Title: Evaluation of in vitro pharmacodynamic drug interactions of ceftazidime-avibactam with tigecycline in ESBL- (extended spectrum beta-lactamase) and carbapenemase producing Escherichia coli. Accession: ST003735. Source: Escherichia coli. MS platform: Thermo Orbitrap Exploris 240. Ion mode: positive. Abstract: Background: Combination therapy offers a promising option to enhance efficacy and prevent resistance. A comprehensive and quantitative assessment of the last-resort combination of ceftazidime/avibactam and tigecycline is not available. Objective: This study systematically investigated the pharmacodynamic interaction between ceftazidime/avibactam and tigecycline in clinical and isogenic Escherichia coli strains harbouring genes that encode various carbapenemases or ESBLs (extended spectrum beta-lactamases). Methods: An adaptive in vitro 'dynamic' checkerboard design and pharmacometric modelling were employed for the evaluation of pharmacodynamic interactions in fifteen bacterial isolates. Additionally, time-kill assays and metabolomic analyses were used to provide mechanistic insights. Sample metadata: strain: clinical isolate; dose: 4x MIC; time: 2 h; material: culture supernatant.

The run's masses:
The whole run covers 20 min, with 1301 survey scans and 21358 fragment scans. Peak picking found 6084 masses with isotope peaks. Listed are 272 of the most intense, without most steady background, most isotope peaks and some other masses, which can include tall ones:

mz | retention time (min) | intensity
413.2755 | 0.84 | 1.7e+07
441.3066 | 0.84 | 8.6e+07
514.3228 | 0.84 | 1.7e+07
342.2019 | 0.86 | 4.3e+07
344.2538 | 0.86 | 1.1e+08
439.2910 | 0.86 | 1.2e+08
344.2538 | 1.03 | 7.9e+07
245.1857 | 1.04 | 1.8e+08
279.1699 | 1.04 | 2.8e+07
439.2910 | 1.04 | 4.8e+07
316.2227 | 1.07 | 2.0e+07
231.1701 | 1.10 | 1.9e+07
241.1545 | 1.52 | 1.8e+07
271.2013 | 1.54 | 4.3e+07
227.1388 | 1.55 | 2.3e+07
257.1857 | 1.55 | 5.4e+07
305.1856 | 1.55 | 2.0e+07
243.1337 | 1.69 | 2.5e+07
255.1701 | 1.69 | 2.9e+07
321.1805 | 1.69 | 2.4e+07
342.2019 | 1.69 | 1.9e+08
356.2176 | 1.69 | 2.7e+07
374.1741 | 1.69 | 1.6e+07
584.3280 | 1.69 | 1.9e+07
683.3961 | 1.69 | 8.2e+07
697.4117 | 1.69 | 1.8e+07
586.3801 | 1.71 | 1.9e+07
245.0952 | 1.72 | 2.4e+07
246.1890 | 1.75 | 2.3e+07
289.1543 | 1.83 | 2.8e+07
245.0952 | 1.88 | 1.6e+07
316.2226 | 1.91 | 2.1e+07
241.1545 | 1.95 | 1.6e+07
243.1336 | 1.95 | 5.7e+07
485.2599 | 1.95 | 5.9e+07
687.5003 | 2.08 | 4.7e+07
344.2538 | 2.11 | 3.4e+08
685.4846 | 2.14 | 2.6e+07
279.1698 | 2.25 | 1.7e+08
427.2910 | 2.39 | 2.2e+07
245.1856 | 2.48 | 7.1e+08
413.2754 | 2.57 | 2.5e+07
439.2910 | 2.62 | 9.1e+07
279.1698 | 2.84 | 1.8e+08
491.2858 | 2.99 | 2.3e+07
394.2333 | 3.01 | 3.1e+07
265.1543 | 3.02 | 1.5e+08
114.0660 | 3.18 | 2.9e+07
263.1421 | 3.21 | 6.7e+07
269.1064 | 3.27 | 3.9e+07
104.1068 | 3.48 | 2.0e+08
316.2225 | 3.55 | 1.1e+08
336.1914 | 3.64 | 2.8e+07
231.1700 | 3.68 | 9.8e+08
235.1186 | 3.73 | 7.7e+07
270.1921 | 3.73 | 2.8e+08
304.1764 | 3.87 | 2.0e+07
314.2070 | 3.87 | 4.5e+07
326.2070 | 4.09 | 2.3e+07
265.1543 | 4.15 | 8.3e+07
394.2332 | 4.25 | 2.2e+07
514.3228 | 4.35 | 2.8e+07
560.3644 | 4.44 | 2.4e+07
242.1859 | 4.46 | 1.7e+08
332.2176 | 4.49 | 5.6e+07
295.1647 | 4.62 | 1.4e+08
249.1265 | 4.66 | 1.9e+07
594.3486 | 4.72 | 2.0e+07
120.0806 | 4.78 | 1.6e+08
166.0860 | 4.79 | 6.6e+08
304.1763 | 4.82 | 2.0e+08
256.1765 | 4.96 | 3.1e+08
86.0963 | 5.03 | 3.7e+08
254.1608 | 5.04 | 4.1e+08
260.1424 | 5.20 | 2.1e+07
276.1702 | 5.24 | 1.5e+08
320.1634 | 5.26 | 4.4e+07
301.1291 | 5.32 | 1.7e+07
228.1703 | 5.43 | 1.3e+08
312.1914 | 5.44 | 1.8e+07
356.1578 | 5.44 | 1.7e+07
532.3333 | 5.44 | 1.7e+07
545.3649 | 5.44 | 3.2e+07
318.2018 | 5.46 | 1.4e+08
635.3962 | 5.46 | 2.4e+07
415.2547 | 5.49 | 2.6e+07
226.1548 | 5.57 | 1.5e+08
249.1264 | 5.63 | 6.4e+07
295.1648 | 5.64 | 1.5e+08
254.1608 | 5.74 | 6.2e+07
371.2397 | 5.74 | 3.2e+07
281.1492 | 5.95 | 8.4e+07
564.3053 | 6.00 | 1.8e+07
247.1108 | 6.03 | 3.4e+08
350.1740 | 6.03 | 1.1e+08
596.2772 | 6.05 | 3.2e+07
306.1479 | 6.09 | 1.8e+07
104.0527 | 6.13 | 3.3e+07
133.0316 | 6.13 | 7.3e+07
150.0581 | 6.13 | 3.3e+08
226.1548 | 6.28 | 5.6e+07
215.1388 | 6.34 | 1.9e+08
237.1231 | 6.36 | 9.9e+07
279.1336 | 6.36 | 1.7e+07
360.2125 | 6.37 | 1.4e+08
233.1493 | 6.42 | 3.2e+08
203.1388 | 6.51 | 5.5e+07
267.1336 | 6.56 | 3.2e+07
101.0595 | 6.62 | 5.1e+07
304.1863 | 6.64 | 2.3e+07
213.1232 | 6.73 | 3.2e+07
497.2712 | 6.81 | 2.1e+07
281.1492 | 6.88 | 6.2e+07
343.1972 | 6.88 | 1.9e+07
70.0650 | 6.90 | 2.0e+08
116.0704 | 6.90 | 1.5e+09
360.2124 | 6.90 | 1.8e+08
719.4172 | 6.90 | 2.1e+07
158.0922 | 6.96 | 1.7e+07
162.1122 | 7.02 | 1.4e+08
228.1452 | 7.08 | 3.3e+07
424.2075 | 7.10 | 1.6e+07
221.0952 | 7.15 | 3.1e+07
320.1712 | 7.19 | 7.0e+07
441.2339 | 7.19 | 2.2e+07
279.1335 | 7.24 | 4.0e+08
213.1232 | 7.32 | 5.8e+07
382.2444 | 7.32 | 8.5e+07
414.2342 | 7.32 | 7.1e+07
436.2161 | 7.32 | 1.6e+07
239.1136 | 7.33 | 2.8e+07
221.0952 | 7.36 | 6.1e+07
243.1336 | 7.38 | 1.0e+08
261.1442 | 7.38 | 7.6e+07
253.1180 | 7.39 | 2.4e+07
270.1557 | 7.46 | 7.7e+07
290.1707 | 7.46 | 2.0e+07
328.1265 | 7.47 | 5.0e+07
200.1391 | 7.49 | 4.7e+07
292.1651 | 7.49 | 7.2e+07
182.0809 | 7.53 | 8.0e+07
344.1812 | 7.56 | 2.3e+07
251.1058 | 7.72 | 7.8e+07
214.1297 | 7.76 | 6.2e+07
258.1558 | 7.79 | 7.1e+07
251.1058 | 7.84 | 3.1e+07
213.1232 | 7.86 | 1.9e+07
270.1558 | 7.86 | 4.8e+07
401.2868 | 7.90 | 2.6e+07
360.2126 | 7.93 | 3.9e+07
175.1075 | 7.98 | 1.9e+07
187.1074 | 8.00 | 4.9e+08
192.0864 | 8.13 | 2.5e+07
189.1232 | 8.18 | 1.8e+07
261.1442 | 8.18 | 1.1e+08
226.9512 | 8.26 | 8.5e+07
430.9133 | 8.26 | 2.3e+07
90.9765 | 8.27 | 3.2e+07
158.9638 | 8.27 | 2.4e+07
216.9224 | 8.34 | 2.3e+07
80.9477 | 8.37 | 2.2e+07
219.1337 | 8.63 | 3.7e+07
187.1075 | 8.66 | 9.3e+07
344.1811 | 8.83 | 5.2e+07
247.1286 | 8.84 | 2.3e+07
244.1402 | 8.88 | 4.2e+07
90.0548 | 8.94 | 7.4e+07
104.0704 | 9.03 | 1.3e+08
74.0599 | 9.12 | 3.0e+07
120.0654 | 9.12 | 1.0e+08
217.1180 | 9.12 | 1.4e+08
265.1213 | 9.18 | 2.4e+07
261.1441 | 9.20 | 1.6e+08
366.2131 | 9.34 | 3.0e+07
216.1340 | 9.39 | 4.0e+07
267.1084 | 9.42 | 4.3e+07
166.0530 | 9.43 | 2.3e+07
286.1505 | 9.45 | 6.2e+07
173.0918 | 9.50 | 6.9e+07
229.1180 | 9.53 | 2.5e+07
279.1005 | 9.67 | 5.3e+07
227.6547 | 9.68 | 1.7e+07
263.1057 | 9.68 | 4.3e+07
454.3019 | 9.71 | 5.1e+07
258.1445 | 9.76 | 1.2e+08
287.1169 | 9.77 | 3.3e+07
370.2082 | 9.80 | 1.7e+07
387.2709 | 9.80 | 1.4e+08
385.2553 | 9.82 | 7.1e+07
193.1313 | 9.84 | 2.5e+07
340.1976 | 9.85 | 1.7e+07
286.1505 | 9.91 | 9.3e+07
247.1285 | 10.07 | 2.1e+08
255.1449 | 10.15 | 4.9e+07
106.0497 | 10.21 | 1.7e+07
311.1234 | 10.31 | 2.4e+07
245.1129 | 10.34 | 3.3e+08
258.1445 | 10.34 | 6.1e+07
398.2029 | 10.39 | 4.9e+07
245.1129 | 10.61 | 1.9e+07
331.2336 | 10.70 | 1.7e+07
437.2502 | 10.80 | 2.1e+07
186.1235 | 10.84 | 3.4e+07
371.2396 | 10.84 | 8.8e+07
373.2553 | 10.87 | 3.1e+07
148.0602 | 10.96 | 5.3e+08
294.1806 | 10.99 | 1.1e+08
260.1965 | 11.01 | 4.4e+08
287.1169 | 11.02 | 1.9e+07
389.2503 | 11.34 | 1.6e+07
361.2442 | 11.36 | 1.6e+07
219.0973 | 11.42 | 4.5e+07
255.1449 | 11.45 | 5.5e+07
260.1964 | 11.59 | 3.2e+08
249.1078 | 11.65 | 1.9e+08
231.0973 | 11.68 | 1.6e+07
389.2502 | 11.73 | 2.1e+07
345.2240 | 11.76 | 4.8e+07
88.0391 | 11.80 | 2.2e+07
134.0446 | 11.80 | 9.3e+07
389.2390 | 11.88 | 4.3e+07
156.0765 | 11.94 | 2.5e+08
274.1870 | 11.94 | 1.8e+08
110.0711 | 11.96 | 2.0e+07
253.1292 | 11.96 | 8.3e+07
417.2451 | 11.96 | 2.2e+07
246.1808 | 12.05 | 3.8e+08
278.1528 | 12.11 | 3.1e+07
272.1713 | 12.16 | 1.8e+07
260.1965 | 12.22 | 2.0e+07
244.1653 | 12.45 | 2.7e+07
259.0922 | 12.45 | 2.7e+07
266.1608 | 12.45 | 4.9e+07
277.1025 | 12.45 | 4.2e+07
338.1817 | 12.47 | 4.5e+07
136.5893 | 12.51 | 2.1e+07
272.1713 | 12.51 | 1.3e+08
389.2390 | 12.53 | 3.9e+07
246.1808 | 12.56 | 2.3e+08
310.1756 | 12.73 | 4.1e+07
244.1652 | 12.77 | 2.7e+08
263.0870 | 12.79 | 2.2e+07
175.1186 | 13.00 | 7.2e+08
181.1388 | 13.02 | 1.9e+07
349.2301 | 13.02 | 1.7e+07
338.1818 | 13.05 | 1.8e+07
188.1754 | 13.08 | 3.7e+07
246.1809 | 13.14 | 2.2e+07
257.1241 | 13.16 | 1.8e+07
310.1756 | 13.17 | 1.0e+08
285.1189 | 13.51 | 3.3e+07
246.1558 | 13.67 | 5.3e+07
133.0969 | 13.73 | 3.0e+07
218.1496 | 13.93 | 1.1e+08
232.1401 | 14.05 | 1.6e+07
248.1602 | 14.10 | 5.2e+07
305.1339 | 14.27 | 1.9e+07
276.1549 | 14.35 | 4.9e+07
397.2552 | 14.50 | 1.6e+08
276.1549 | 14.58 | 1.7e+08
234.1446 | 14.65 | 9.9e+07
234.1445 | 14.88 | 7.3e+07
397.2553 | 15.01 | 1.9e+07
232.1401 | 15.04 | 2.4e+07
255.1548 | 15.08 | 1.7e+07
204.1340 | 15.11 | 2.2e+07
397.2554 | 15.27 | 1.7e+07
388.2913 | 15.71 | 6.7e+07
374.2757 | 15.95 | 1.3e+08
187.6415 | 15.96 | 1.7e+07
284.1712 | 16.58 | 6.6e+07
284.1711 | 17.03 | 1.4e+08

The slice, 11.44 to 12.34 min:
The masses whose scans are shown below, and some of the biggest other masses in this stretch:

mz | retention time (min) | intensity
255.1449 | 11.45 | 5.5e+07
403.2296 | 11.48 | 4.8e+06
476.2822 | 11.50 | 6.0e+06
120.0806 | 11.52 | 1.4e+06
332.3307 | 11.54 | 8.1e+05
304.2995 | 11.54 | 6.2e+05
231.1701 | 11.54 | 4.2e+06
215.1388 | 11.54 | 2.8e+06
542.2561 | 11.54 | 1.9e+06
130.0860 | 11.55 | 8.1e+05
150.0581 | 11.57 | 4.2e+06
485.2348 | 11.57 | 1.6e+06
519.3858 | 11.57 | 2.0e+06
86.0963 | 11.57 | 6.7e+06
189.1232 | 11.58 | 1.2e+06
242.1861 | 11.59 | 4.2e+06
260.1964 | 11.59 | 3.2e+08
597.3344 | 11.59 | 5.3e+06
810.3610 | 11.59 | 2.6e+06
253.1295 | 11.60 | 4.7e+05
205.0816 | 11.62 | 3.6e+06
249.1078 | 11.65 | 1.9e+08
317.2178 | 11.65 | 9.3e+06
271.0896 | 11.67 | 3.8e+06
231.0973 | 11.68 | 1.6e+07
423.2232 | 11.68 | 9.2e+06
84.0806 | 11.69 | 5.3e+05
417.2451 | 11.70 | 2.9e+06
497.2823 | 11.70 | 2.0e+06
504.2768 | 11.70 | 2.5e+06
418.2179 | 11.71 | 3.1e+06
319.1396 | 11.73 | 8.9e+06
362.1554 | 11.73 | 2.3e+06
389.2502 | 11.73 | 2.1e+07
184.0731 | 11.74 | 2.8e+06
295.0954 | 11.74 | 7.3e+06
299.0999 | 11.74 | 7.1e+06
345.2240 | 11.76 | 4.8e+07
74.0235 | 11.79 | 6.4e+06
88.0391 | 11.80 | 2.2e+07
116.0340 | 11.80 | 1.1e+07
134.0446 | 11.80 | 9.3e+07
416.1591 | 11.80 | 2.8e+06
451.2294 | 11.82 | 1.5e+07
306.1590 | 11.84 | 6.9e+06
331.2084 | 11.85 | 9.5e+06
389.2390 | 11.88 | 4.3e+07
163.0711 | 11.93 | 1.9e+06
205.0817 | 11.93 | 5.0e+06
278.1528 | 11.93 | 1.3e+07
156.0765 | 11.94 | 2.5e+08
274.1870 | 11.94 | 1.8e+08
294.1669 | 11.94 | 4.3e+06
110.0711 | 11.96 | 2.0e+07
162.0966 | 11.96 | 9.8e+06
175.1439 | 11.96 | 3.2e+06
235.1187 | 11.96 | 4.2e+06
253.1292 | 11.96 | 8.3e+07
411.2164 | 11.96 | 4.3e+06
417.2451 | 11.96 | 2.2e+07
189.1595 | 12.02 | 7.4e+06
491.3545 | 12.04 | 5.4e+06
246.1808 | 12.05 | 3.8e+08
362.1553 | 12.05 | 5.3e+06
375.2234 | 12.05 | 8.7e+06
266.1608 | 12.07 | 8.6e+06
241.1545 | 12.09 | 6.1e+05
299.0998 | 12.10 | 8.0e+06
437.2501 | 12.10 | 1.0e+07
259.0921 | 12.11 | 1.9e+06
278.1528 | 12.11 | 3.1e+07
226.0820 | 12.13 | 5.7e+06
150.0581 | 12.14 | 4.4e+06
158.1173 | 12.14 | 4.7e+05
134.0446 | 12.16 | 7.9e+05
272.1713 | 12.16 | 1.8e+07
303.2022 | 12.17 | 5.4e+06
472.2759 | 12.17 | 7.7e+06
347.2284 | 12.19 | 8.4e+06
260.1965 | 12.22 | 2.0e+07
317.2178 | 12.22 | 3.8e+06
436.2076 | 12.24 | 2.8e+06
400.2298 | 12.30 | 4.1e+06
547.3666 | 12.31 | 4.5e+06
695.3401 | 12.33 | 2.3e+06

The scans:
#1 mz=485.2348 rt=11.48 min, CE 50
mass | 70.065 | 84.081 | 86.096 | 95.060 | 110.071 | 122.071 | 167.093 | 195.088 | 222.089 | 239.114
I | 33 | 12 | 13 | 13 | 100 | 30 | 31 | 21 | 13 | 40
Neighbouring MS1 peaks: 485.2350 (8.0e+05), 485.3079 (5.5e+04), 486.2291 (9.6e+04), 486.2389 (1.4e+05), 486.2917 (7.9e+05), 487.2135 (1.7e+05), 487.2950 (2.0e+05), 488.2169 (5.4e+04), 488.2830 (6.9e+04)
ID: Ion formula C20H33N6O8+; adduct and structure open. Likely class: Polypeptides.
Fragment ions:
239.114: C10H15N4O3+
222.089: C12H14O4+•
195.088: C8H11N4O2+
167.093: C7H11N4O+
122.071: C6H8N3+
110.071: C5H8N3+
95.060: C5H7N2+
86.096: C5H12N+
84.081: C5H10N+
70.065: C4H8N+

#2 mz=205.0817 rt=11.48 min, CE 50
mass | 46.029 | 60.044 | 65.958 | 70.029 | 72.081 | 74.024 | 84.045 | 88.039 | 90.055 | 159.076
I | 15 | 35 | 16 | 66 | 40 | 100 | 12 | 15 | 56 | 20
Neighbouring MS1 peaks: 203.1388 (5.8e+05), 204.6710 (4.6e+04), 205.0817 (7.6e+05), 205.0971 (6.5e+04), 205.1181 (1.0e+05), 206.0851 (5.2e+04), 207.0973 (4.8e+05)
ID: Likely formula C7H12N2O5 ([M+H]+, ion C7H13N2O5+).
Fragment ions:
159.076: C6H11N2O3+ loss of CH2O2
90.055: C3H8NO2+
88.039: C3H6NO2+
84.045: C4H6NO+
74.024: C2H4NO2+
72.081: C4H10N+
70.029: C3H4NO+
60.044: C2H6NO+
46.029: CH4NO+
Candidates for C7H12N2O5 [M+H]+, with the chance of each:
beta-aspartyl-alanine, CC(NC(=O)CC(N)C(=O)O)C(=O)O: 0.38
aspartylalanine, CC(NC(=O)C(N)CC(=O)O)C(=O)O: 0.14
Ala-asp, CC(N)C(=O)NC(CC(=O)O)C(=O)O: 0.03
something else: 0.45

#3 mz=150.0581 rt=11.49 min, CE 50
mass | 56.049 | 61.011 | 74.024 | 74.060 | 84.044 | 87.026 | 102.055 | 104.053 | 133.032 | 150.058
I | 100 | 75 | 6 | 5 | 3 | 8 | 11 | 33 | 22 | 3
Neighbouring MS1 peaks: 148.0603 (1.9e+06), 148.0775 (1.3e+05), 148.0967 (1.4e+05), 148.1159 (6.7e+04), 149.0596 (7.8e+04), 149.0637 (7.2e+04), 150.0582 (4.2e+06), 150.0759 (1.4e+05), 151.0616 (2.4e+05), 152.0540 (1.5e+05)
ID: Neutral formula C5H11NO2S ([M+H]+); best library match Methionine, SMILES CSCCC(N)C(=O)O.
Fragment ions:
150.058: C5H12NO2S+ (precursor)
133.032: C5H9O2S+ loss of NH3
104.053: C4H10NS+ loss of CH2O2
102.055: C4H8NO2+ loss of CH4S
87.026: C4H7S+ loss of CH5NO2
84.044: C4H6NO+
74.060: C3H8NO+ loss of C2H4OS
74.024: C2H4NO2+ loss of C3H8S
61.011: C2H5S+ loss of C3H7NO2
56.049: C3H6N+ loss of C2H6O2S

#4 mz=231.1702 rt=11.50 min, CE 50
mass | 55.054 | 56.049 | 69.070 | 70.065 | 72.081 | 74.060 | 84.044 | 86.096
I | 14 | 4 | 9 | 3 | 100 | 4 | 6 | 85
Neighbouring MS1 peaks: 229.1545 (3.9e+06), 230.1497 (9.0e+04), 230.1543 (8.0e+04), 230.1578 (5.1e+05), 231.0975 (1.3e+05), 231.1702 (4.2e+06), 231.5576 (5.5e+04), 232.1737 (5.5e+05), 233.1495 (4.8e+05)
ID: Likely formula C11H22N2O3 ([M+H]+, ion C11H23N2O3+). Likely class: Carboxylic acids and derivatives.
Fragment ions:
86.096: C5H12N+
84.044: C4H6NO+
74.060: C3H8NO+
72.081: C4H10N+
69.070: C5H9+
55.054: C4H7+

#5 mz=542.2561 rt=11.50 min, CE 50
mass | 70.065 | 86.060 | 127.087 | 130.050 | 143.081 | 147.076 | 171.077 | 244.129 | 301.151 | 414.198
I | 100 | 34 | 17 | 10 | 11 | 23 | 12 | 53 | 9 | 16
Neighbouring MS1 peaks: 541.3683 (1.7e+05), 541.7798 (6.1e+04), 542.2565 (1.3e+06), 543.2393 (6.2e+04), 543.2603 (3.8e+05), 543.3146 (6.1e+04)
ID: Likely formula C22H35N7O9 ([M+H]+, ion C22H36N7O9+).
Fragment ions:
414.198: C17H28N5O7+
301.151: C12H21N4O5+
244.129: C10H18N3O4+
171.077: C7H11N2O3+
147.076: C5H11N2O3+
143.081: C6H11N2O2+
130.050: C5H8NO3+
127.087: C6H11N2O+
86.060: C4H8NO+
70.065: C4H8N+

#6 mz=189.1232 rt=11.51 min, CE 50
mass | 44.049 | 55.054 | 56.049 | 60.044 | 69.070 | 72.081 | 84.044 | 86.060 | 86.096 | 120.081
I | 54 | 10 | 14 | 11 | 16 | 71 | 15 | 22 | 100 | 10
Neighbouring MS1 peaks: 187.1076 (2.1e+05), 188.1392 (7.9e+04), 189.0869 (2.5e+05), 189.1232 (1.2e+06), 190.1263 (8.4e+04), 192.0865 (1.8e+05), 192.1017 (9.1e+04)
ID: Likely formula C8H16N2O3 ([M+H]+, ion C8H17N2O3+). Likely class: Carboxylic acids and derivatives.
Fragment ions:
86.096: C5H12N+
86.060: C4H8NO+
84.044: C4H6NO+
72.081: C4H10N+
69.070: C5H9+
60.044: C2H6NO+
56.049: C3H6N+
55.054: C4H7+
44.049: C2H6N+

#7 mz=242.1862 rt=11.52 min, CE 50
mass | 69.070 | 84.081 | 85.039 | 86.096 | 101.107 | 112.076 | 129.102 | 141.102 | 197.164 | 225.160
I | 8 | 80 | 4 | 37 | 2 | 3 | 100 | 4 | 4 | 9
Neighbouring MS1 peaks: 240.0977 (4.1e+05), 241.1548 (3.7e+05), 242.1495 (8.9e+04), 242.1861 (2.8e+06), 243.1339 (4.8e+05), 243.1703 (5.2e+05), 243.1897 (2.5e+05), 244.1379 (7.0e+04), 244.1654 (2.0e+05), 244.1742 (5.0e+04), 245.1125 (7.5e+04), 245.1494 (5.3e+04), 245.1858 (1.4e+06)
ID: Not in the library, but it fragments like H-Lys-Leu-OH (CC(C)CC(NC(=O)C(N)CCCCN)C(=O)O) offset by -18.0106 = -H2O. 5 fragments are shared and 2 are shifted. Ion formula C12H24N3O2+. Most simply water lost: an anhydro form, or an in-source dehydration ion of the same compound, position undetermined. Treat the relationship as a lead only.
Fragment ions:
225.160: C12H21N2O2+ loss of NH3
197.164: C11H21N2O+ loss of CH3NO
129.102: C6H13N2O+
112.076: C6H10NO+
101.107: C5H13N2+
86.096: C5H12N+
84.081: C5H10N+

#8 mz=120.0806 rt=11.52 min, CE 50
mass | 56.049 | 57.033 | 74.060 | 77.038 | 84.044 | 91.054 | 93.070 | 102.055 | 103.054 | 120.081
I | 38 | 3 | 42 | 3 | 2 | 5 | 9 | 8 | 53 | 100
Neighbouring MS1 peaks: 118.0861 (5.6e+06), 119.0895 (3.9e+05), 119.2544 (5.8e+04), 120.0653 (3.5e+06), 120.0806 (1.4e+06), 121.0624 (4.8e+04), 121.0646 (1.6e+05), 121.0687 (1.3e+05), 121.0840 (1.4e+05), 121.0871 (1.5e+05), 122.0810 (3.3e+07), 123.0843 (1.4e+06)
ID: Ion formula C8H10N+; adduct and structure open. Possibly formed in the source.
Fragment ions:
120.081: C8H10N+ (precursor)
103.054: C8H7+ loss of NH3
93.070: C7H9+ loss of HCN
91.054: C7H7+ loss of CH3N
77.038: C6H5+ loss of C2H5N
56.049: C3H6N+ loss of C5H4

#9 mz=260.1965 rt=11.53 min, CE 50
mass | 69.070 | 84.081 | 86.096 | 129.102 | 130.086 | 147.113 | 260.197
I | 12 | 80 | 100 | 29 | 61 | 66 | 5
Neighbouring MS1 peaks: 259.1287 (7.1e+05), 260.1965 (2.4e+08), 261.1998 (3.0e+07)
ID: Likely formula C12H25N3O3 ([M+H]+, ion C12H26N3O3+). Likely class: Carboxylic acids and derivatives.
Fragment ions:
260.197: C12H26N3O3+ (precursor)
147.113: C6H15N2O2+
130.086: C6H12NO2+
129.102: C6H13N2O+
86.096: C5H12N+
84.081: C5H10N+
69.070: C5H9+
Candidates for C12H25N3O3 [M+H]+, with the chance of each:
leucyllysine, CC(C)CC(N)C(=O)NC(CCCCN)C(=O)O: 0.13
isoleucyl-lysine, CCC(C)C(N)C(=O)NC(CCCCN)C(=O)O: 0.04
something else: 0.83

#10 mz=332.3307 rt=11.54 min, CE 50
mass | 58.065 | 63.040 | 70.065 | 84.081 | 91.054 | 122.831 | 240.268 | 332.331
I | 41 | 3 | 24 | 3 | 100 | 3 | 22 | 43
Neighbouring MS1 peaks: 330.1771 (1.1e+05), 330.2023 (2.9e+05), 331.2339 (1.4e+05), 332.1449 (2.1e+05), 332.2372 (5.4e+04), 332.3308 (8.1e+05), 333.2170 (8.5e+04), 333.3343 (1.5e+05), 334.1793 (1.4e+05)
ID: Ion formula C23H42N+; adduct and structure open. Likely class: Benzene and substituted derivatives.
Fragment ions:
332.331: C23H42N+ (precursor)
240.268: C16H34N+ loss of C7H8
91.054: C7H7+
70.065: C4H8N+
58.065: C3H8N+

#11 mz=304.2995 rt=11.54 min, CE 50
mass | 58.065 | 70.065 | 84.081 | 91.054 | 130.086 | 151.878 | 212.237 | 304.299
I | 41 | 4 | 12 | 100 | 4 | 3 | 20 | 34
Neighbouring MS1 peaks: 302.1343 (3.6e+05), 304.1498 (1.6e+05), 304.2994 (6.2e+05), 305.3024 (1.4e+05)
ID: Ion formula C21H38N+; adduct and structure open.
Fragment ions:
304.299: C21H38N+ (precursor)
212.237: C14H30N+ loss of C7H8
91.054: C7H7+
84.081: C5H10N+
70.065: C4H8N+
58.065: C3H8N+

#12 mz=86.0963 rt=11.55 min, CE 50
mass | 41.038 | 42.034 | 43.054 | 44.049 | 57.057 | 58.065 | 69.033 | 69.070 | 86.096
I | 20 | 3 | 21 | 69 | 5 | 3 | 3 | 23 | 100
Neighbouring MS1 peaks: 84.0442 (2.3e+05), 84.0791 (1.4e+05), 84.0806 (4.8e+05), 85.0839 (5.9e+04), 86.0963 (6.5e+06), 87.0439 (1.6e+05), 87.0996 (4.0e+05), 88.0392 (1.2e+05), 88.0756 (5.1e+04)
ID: Ion formula C5H12N+; adduct and structure open. Possibly formed in the source.
Fragment ions:
86.096: C5H12N+ (precursor)
69.070: C5H9+ loss of NH3
58.065: C3H8N+ loss of C2H4
44.049: C2H6N+ loss of C3H6
43.054: C3H7+ loss of C2H5N
42.034: C2H4N+ loss of C3H8
41.038: C3H5+ loss of C2H7N

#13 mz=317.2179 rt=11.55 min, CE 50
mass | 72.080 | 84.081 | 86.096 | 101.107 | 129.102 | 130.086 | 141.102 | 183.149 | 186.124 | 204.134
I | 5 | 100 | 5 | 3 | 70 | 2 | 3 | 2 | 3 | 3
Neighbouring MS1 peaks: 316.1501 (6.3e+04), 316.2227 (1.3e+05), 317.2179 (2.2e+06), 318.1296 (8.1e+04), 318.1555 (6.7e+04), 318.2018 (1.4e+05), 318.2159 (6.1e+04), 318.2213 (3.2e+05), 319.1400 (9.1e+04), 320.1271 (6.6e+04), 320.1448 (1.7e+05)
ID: Likely formula C14H28N4O4 ([M+H]+, ion C14H29N4O4+). Likely class: Polypeptides.
Fragment ions:
129.102: C6H13N2O+
86.096: C5H12N+
84.081: C5H10N+
72.080: C4H10N+

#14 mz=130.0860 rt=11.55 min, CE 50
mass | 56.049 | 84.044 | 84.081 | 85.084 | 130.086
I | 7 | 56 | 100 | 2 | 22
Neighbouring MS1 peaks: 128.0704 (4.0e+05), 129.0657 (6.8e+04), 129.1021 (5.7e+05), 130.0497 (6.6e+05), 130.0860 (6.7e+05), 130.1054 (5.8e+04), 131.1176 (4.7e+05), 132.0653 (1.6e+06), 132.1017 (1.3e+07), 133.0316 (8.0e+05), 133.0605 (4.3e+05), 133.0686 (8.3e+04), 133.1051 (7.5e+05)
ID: Ion formula C6H12NO2+; adduct and structure open. Likely class: Carboxylic acids and derivatives. Possibly formed in the source.
Fragment ions:
130.086: C6H12NO2+ (precursor)
84.081: C5H10N+ loss of CH2O2
84.044: C4H6NO+ loss of C2H6O
56.049: C3H6N+ loss of C3H6O2

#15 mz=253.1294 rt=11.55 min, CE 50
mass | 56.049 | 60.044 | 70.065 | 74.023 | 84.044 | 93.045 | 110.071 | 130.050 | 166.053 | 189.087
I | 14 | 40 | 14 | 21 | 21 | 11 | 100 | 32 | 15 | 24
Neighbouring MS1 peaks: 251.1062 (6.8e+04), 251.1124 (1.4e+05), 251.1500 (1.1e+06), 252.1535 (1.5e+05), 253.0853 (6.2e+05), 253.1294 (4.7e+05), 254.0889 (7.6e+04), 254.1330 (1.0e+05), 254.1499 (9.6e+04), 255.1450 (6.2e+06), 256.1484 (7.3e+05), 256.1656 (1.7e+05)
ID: Likely formula C11H16N4O3 ([M+H]+, ion C11H17N4O3+). Likely class: Carboxylic acids and derivatives.
Fragment ions:
130.050: C5H8NO3+
110.071: C5H8N3+
93.045: C5H5N2+
84.044: C4H6NO+
74.023: C2H4NO2+
70.065: C4H8N+
60.044: C2H6NO+
56.049: C3H6N+
Candidates for C11H16N4O3 [M+H]+, with the chance of each:
Histidylproline, NC(Cc1c[nH]cn1)C(=O)N1CCCC1C(=O)O: 0.21
something else: 0.79

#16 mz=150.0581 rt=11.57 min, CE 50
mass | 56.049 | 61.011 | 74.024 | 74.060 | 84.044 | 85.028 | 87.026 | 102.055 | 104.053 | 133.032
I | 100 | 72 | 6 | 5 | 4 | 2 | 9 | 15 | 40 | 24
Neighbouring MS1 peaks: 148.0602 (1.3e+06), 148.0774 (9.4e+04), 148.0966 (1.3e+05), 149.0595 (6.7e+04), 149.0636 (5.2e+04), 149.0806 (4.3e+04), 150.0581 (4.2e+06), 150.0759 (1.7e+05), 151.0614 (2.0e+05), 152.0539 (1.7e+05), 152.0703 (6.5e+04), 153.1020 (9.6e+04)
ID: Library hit: Methionine; C5H11NO2S; [M+H]+; CSCCC(N)C(=O)O. Belongs to Carboxylic acids and derivatives.
Fragment ions:
133.032: C5H9O2S+ loss of NH3
104.053: C4H10NS+ loss of CH2O2
102.055: C4H8NO2+ loss of CH4S
87.026: C4H7S+ loss of CH5NO2
85.028: C4H5O2+
84.044: C4H6NO+
74.060: C3H8NO+ loss of C2H4OS
74.024: C2H4NO2+ loss of C3H8S
61.011: C2H5S+ loss of C3H7NO2
56.049: C3H6N+ loss of C2H6O2S

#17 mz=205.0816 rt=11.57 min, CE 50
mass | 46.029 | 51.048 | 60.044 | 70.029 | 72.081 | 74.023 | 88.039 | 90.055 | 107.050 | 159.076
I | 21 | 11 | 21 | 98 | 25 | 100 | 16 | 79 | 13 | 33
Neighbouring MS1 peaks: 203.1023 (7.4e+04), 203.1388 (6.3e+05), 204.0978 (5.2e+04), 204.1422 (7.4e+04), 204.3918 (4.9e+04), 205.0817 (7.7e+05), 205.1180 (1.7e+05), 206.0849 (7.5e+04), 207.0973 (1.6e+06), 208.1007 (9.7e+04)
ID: Likely formula C7H12N2O5 ([M+H]+, ion C7H13N2O5+).
Fragment ions:
159.076: C6H11N2O3+ loss of CH2O2
90.055: C3H8NO2+
88.039: C3H6NO2+
74.023: C2H4NO2+
72.081: C4H10N+
70.029: C3H4NO+
60.044: C2H6NO+
46.029: CH4NO+
Candidates for C7H12N2O5 [M+H]+, with the chance of each:
beta-aspartyl-alanine, CC(NC(=O)CC(N)C(=O)O)C(=O)O: 0.38
aspartylalanine, CC(NC(=O)C(N)CC(=O)O)C(=O)O: 0.14
Ala-asp, CC(N)C(=O)NC(CC(=O)O)C(=O)O: 0.03
something else: 0.45

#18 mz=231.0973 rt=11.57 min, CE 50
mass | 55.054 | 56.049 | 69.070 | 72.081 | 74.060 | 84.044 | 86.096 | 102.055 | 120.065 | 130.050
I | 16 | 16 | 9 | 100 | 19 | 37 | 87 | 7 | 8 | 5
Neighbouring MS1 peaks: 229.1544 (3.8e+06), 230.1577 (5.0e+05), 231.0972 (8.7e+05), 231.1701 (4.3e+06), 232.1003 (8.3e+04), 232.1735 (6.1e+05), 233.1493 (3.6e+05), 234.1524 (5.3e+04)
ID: Ion formula C9H15N2O5+; adduct and structure open. Likely class: Carboxylic acids and derivatives.
Fragment ions:
130.050: C5H8NO3+
120.065: C4H10NO3+
102.055: C4H8NO2+
86.096: C5H12N+
84.044: C4H6NO+
74.060: C3H8NO+
72.081: C4H10N+
69.070: C5H9+
56.049: C3H6N+
55.054: C4H7+
Candidates, with the chance of each:
Glu-Thr, CC(O)C(NC(=O)C(N)CCC(=O)O)C(=O)O as [M+H-H2O]+: 0.18
CC(O)C(NC(=O)C1CCC(=O)N1)C(=O)O as [M+H]+: 0.14
something else: 0.68

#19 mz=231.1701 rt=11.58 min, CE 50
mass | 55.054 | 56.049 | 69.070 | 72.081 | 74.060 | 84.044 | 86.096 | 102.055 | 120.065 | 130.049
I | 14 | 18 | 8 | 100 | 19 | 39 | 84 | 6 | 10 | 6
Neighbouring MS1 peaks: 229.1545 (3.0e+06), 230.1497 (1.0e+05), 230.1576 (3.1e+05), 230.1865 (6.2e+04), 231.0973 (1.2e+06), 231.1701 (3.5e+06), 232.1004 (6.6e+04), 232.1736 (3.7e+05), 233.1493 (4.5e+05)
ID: Likely formula C11H22N2O3 ([M+H]+, ion C11H23N2O3+). Likely class: Carboxylic acids and derivatives.
Fragment ions:
130.049: C5H8NO3+
120.065: C4H10NO3+
102.055: C4H8NO2+
86.096: C5H12N+
84.044: C4H6NO+
74.060: C3H8NO+
72.081: C4H10N+
69.070: C5H9+
56.049: C3H6N+
55.054: C4H7+

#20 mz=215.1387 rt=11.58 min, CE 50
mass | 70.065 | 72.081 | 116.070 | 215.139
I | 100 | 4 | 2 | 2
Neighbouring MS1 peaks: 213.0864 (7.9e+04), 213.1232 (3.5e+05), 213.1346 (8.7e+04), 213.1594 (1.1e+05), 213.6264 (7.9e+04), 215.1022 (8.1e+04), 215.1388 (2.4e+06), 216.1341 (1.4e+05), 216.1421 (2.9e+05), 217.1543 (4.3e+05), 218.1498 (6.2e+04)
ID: Neutral formula C10H18N2O3 ([M+H]+); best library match H-Pro-Val-OH, SMILES CC(C)C(NC(=O)C1CCCN1)C(=O)O. No standard was run, so an isomer is possible.
Fragment ions:
215.139: C10H19N2O3+ (precursor)
116.070: C5H10NO2+ from *NC(C(=O)O)C(C)C
72.081: C4H10N+ valine immonium
70.065: C4H8N+ pyrrolinium (proline/pyrrolidine immonium)

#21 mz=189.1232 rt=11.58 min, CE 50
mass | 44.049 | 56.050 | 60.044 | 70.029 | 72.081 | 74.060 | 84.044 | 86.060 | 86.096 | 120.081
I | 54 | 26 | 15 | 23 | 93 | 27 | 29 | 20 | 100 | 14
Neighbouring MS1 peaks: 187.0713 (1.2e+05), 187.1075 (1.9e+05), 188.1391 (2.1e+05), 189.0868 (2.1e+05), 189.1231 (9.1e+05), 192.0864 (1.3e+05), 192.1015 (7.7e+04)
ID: Likely formula C8H16N2O3 ([M+H]+, ion C8H17N2O3+).
Fragment ions:
86.096: C5H12N+
86.060: C4H8NO+
84.044: C4H6NO+
74.060: C3H8NO+
72.081: C4H10N+
70.029: C3H4NO+
60.044: C2H6NO+
56.050: C3H6N+
44.049: C2H6N+

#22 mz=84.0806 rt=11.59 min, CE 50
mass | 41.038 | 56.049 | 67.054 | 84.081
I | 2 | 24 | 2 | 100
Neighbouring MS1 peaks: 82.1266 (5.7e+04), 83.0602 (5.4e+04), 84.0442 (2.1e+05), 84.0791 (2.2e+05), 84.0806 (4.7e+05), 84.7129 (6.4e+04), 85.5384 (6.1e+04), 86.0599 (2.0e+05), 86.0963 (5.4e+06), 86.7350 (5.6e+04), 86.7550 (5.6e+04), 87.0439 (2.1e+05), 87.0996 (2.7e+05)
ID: Ion formula C5H10N+; adduct and structure open. Possibly formed in the source.
Fragment ions:
84.081: C5H10N+ (precursor)
67.054: C5H7+ loss of NH3
56.049: C3H6N+ loss of C2H4
41.038: C3H5+ loss of C2H5N

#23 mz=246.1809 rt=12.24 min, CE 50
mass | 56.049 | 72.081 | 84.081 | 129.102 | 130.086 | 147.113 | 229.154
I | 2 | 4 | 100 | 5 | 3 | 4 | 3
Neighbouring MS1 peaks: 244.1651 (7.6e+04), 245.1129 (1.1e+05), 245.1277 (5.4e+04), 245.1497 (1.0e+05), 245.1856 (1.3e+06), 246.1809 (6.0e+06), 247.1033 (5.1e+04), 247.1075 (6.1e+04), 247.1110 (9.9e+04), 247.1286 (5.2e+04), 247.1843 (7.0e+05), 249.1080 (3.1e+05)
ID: Likely formula C11H23N3O3 ([M+H]+, ion C11H24N3O3+). Likely class: Carboxylic acids and derivatives.
Fragment ions:
129.102: C6H13N2O+
84.081: C5H10N+
72.081: C4H10N+

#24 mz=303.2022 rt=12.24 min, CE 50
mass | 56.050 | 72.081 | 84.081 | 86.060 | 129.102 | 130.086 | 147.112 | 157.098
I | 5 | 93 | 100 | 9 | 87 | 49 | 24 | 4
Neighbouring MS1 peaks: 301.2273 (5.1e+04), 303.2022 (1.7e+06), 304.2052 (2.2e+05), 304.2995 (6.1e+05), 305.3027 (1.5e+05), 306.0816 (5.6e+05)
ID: Likely formula C13H26N4O4 ([M+H]+, ion C13H27N4O4+).
Fragment ions:
157.098: C7H13N2O2+
147.112: C6H15N2O2+
130.086: C6H12NO2+
129.102: C6H13N2O+
86.060: C4H8NO+
84.081: C5H10N+
72.081: C4H10N+
56.050: C3H6N+
Candidates for C13H26N4O4 [M+H]+, with the chance of each:
Lys-Val-Gly, CC(C)C(NC(=O)C(N)CCCCN)C(=O)NCC(=O)O: 0.10
glycylvalyllysine, CC(C)C(NC(=O)CN)C(=O)NC(CCCCN)C(=O)O: 0.09
something else: 0.81

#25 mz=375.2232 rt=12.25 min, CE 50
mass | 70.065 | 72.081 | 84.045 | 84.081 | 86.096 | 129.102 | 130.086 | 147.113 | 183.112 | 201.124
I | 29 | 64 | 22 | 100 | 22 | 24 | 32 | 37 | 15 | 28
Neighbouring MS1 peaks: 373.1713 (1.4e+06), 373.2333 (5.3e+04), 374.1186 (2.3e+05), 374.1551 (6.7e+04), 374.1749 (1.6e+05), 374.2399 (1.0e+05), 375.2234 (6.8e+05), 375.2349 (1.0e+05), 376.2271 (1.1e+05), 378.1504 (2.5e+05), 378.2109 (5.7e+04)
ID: Likely formula C16H30N4O6 ([M+H]+, ion C16H31N4O6+). Likely class: Polypeptides.
Fragment ions:
201.124: C9H17N2O3+
183.112: C9H15N2O2+
147.113: C6H15N2O2+
130.086: C6H12NO2+
129.102: C6H13N2O+
86.096: C5H12N+
84.081: C5H10N+
84.045: C4H6NO+
72.081: C4H10N+
70.065: C4H8N+
Candidates for C16H30N4O6 [M+H]+, with the chance of each:
glutamylvalyllysine, CC(C)C(NC(=O)C(N)CCC(=O)O)C(=O)NC(CCCCN)C(=O)O: 0.54
something else: 0.46

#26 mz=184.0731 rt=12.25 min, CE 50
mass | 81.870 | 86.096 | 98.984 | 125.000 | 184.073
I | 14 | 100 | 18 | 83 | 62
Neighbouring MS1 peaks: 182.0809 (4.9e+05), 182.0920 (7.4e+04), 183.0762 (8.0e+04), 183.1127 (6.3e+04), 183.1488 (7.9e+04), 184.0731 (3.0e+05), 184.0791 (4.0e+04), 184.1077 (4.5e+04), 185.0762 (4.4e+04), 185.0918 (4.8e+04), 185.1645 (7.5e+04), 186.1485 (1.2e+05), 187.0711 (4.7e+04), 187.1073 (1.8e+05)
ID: Phosphocholine, C[N+](C)(C)CCOP(=O)([O-])O; C5H15NO4P, [M]+. No standard was run.
Fragment ions:
184.073: C5H15NO4P+ (precursor)
125.000: C2H6O4P+ loss of C3H9N
98.984: H4O4P+ loss of C5H11N
86.096: C5H12N+ loss of H3PO4
Candidates for C5H14NO4P [M]+, with the chance of each:
Phosphocholine, C[N+](C)(C)CCOP(=O)([O-])O: 0.95
something else: 0.05

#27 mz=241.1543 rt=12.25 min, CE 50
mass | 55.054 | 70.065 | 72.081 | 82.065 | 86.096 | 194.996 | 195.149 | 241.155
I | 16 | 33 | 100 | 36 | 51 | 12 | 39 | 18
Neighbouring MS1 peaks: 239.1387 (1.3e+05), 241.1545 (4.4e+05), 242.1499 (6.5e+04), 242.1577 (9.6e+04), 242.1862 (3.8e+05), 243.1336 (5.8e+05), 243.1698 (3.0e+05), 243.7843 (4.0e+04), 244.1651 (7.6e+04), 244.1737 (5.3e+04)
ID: Ion formula C12H21N2O3+; adduct and structure open. Likely class: Carboxylic acids and derivatives.
Fragment ions:
241.155: C12H21N2O3+ (precursor)
195.149: C11H19N2O+ loss of CH2O2
86.096: C5H12N+
82.065: C5H8N+
72.081: C4H10N+
70.065: C4H8N+
55.054: C4H7+

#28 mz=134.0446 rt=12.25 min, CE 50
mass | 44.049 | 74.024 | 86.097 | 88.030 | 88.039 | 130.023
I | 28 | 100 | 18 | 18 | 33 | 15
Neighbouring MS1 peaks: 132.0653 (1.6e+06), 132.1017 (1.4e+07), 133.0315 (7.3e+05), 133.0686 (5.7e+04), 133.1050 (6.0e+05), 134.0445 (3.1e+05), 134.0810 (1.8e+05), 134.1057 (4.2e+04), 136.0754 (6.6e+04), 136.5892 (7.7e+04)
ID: Aspartic acid, NC(CC(=O)O)C(=O)O; C4H7NO4, [M+H]+. No standard was run. Likely class: Carboxylic acids and derivatives.
Fragment ions:
88.039: C3H6NO2+ loss of CH2O2
74.024: C2H4NO2+ loss of C2H4O2
44.049: C2H6N+ loss of C2H2O4
Candidates for C4H7NO4 [M+H]+, with the chance of each:
Aspartic acid, NC(CC(=O)O)C(=O)O: 0.92
something else: 0.08

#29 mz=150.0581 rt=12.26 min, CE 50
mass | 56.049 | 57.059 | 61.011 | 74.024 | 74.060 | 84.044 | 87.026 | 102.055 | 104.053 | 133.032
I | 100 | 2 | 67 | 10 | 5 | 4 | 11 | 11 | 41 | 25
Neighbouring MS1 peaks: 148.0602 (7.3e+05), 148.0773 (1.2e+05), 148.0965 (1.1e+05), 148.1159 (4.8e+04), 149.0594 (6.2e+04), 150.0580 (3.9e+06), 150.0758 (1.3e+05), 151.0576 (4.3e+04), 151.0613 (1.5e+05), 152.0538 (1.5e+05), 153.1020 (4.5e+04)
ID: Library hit: Methionine; C5H11NO2S; [M+H]+; C(CSC)C(N)C(=O)O. (Carboxylic acids and derivatives).
Fragment ions:
133.032: C5H9O2S+ loss of NH3
104.053: C4H10NS+ loss of CH2O2
102.055: C4H8NO2+ loss of CH4S
87.026: C4H7S+ loss of CH5NO2
84.044: C4H6NO+
74.060: C3H8NO+ loss of C2H4OS
74.024: C2H4NO2+ loss of C3H8S
61.011: C2H5S+ loss of C3H7NO2
56.049: C3H6N+ loss of C2H6O2S

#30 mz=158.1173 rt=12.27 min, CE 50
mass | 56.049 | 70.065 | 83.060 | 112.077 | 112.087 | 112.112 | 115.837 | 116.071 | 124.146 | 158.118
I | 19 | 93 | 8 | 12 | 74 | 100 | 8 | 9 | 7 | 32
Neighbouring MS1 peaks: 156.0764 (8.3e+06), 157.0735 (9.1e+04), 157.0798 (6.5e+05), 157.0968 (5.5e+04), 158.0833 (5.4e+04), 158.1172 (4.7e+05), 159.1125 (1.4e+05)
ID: Likely formula C8H15NO2 ([M+H]+, ion C8H16NO2+). Likely class: Carboxylic acids and derivatives.
Fragment ions:
158.118: C8H16NO2+ (precursor)
116.071: C5H10NO2+ loss of C3H6
112.112: C7H14N+ loss of CH2O2
70.065: C4H8N+ loss of C4H8O2
56.049: C3H6N+

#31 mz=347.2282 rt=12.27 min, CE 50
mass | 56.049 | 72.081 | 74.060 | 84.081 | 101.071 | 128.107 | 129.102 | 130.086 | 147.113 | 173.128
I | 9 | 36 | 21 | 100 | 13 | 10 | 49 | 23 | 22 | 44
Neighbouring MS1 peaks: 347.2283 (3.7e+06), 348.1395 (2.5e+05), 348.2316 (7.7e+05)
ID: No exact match. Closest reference: Lysyl-Isoleucine, CCC(C)C(NC(=O)C(N)CCCCN)C(=O)O ([M+H]+ 260.1969), shifted by +87.0320 (+C3H5NO2). (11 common, 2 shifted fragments) That gives C15H30N4O5 ([M+H]+). The formula is firmer than the structure.
Fragment ions:
173.128: C8H17N2O2+
147.113: C6H15N2O2+
130.086: C6H12NO2+
129.102: C6H13N2O+
101.071: C4H9N2O+
84.081: C5H10N+
74.060: C3H8NO+
72.081: C4H10N+
56.049: C3H6N+

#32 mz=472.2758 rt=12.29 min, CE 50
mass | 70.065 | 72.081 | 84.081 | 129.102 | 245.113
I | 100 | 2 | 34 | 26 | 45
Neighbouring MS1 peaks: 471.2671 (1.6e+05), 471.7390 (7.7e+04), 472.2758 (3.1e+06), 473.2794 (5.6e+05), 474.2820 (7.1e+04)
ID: Ion formula C21H38N5O7+; adduct and structure open.
Fragment ions:
245.113: C10H17N2O5+
129.102: C6H13N2O+
84.081: C5H10N+
70.065: C4H8N+

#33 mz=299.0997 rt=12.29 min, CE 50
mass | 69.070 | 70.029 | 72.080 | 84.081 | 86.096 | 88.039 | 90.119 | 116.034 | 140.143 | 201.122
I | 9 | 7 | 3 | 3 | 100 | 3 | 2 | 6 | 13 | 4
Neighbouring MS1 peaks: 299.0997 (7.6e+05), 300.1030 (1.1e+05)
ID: Likely formula C9H19N2O7P ([M+H]+, ion C9H20N2O7P+). Likely class: Carboxylic acids and derivatives.
Fragment ions:
201.122: C9H17N2O3+ loss of H3PO4
140.143: C9H18N+
116.034: C4H6NO3+
86.096: C5H12N+
70.029: C3H4NO+
69.070: C5H9+
Candidates for C9H19N2O7P [M+H]+, with the chance of each:
CCC(C)C(N)C(=O)NC(COP(=O)(O)O)C(=O)O (in silico): 0.19
CC(C)CC(N)C(=O)NC(COP(=O)(O)O)C(=O)O (in silico): 0.04
something else: 0.77

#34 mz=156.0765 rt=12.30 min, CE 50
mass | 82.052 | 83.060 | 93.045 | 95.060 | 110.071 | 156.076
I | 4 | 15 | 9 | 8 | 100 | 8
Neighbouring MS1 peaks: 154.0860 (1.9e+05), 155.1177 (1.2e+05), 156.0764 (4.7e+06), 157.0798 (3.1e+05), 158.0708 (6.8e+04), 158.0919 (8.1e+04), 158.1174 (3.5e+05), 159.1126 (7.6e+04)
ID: [M+H]+, C6H9N3O2, NC(Cc1cnc[nH]1)C(=O)O, histidine [level 2]. Belongs to Organic acids and derivatives > Carboxylic acids and derivatives.
Fragment ions:
156.076: C6H10N3O2+ (precursor)
110.071: C5H8N3+ histidine immonium
95.060: C5H7N2+ loss of CH3NO2
93.045: C5H5N2+ loss of CH5NO2
83.060: C4H7N2+ from *Cc1cnc[nH]1

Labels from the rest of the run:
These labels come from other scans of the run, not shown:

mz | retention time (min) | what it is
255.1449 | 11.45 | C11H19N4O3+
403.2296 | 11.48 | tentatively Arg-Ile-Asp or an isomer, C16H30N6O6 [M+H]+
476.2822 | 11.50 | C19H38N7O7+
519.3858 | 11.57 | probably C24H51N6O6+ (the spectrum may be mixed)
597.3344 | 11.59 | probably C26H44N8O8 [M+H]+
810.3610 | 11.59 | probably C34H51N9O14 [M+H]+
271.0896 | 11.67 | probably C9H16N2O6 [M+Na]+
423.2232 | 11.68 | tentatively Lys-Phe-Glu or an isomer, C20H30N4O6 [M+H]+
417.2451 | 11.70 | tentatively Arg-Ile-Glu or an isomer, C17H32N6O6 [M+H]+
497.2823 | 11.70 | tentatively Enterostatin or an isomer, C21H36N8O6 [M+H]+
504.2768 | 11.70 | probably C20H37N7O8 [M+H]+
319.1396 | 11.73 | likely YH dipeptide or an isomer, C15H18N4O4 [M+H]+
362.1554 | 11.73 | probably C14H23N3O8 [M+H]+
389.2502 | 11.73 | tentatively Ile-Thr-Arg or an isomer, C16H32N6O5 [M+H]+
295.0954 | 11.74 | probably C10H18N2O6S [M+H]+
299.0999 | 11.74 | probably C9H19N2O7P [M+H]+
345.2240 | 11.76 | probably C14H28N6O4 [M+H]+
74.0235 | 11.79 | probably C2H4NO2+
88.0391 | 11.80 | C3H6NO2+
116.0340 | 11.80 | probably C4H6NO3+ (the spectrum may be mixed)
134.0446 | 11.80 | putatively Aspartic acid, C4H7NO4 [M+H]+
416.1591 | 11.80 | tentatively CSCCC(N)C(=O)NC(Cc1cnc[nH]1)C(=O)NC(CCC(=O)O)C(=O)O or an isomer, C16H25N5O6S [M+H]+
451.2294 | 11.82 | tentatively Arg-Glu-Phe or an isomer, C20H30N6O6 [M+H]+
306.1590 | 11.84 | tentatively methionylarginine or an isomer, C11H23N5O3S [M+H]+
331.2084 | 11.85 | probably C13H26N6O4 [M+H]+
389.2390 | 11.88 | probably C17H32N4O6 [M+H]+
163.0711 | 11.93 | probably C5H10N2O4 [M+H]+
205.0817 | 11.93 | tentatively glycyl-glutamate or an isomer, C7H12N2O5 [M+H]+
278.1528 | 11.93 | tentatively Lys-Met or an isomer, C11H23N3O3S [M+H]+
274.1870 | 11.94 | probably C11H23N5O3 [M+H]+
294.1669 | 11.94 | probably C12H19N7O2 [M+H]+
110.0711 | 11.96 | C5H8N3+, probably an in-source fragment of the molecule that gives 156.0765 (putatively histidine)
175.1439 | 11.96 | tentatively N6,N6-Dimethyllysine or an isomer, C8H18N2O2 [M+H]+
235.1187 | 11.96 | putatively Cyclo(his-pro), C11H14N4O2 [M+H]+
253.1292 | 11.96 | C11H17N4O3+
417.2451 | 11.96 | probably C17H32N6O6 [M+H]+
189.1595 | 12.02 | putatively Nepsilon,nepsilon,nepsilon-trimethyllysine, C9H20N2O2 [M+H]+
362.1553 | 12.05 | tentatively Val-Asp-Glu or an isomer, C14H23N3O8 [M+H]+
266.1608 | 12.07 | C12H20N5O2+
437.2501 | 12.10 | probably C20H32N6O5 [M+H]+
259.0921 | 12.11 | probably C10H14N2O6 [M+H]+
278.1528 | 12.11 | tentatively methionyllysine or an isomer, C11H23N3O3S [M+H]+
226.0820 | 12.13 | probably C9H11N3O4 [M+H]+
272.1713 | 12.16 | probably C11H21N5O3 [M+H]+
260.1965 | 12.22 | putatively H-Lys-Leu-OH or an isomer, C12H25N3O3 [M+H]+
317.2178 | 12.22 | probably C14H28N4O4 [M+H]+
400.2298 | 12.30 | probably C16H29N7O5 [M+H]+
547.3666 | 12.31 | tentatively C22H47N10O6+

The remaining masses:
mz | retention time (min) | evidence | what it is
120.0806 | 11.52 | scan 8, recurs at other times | C8H10N+ (perhaps background, or a peak's tail)
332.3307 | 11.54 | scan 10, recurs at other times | C23H42N+ (perhaps background, or a peak's tail)
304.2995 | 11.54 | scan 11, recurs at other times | C21H38N+ (perhaps background, or a peak's tail)
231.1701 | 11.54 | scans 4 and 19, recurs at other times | probably C11H22N2O3 [M+H]+ (perhaps background, or a peak's tail)
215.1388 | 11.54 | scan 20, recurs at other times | putatively H-Pro-Val-OH, C10H18N2O3 [M+H]+ (perhaps background, or a peak's tail)
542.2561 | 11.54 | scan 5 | probably C22H35N7O9 [M+H]+
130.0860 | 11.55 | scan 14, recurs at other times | C6H12NO2+ (perhaps background, or a peak's tail)
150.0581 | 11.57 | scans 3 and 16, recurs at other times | putatively Methionine, C5H11NO2S [M+H]+ (perhaps background, or a peak's tail)
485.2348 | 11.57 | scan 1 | C20H33N6O8+
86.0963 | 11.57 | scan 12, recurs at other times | C5H12N+ (perhaps background, or a peak's tail)
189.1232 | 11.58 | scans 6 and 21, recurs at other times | probably C8H16N2O3 [M+H]+ (perhaps background, or a peak's tail)
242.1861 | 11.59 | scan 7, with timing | probably [M+H-H2O]+ of the molecule that gives 260.1964 (C12H25N3O3)
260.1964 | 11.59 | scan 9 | probably C12H25N3O3 [M+H]+
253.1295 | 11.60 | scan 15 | probably C11H16N4O3 [M+H]+
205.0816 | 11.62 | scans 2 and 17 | probably C7H12N2O5 [M+H]+
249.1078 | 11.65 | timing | probably [M+H]+ of the molecule that gives 271.0896 (C9H16N2O6)
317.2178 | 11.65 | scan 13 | probably C14H28N4O4 [M+H]+
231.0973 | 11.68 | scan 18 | C9H15N2O5+
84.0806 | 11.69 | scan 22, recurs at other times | C5H10N+ (perhaps background, or a peak's tail)
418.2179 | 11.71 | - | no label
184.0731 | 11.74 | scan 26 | Phosphocholine, C5H15NO4P [M]+
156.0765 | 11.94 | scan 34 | putatively histidine, C6H9N3O2 [M+H]+
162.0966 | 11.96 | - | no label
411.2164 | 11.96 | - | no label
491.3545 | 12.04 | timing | probably [2M+H]+ of the molecule that gives 246.1808 (C11H23N3O3)
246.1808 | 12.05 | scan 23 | probably C11H23N3O3 [M+H]+
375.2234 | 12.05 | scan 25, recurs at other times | probably C16H30N4O6 [M+H]+ (perhaps background, or a peak's tail)
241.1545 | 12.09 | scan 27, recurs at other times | C12H21N2O3+ (perhaps background, or a peak's tail)
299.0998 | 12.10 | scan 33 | probably C9H19N2O7P [M+H]+
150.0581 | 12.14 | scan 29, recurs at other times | putatively Methionine, C5H11NO2S [M+H]+ (perhaps background, or a peak's tail)
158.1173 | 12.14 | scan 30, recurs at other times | probably C8H15NO2 [M+H]+ (perhaps background, or a peak's tail)
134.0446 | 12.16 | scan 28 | Aspartic acid, C4H7NO4 [M+H]+
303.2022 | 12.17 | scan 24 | probably C13H26N4O4 [M+H]+
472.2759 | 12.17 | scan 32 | C21H38N5O7+
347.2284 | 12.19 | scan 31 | probably C15H30N4O5 [M+H]+
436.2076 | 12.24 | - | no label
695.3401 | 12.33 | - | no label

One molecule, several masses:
- At 11.59 min, 2 masses probably come from one molecule, C12H25N3O3: 260.1964 [M+H]+ and 242.1861 [M+H-H2O]+.
- At 11.67 min, 2 masses probably come from one molecule, C9H16N2O6: 271.0896 [M+Na]+ and 249.1078 [M+H]+.
- At 11.94 min, 2 masses probably come from one molecule, putatively histidine (C6H9N3O2): 156.0765 [M+H]+ and 110.0711 fragment.
- At 12.05 min, 2 masses probably come from one molecule, C11H23N3O3: 246.1808 [M+H]+ and 491.3545 [2M+H]+.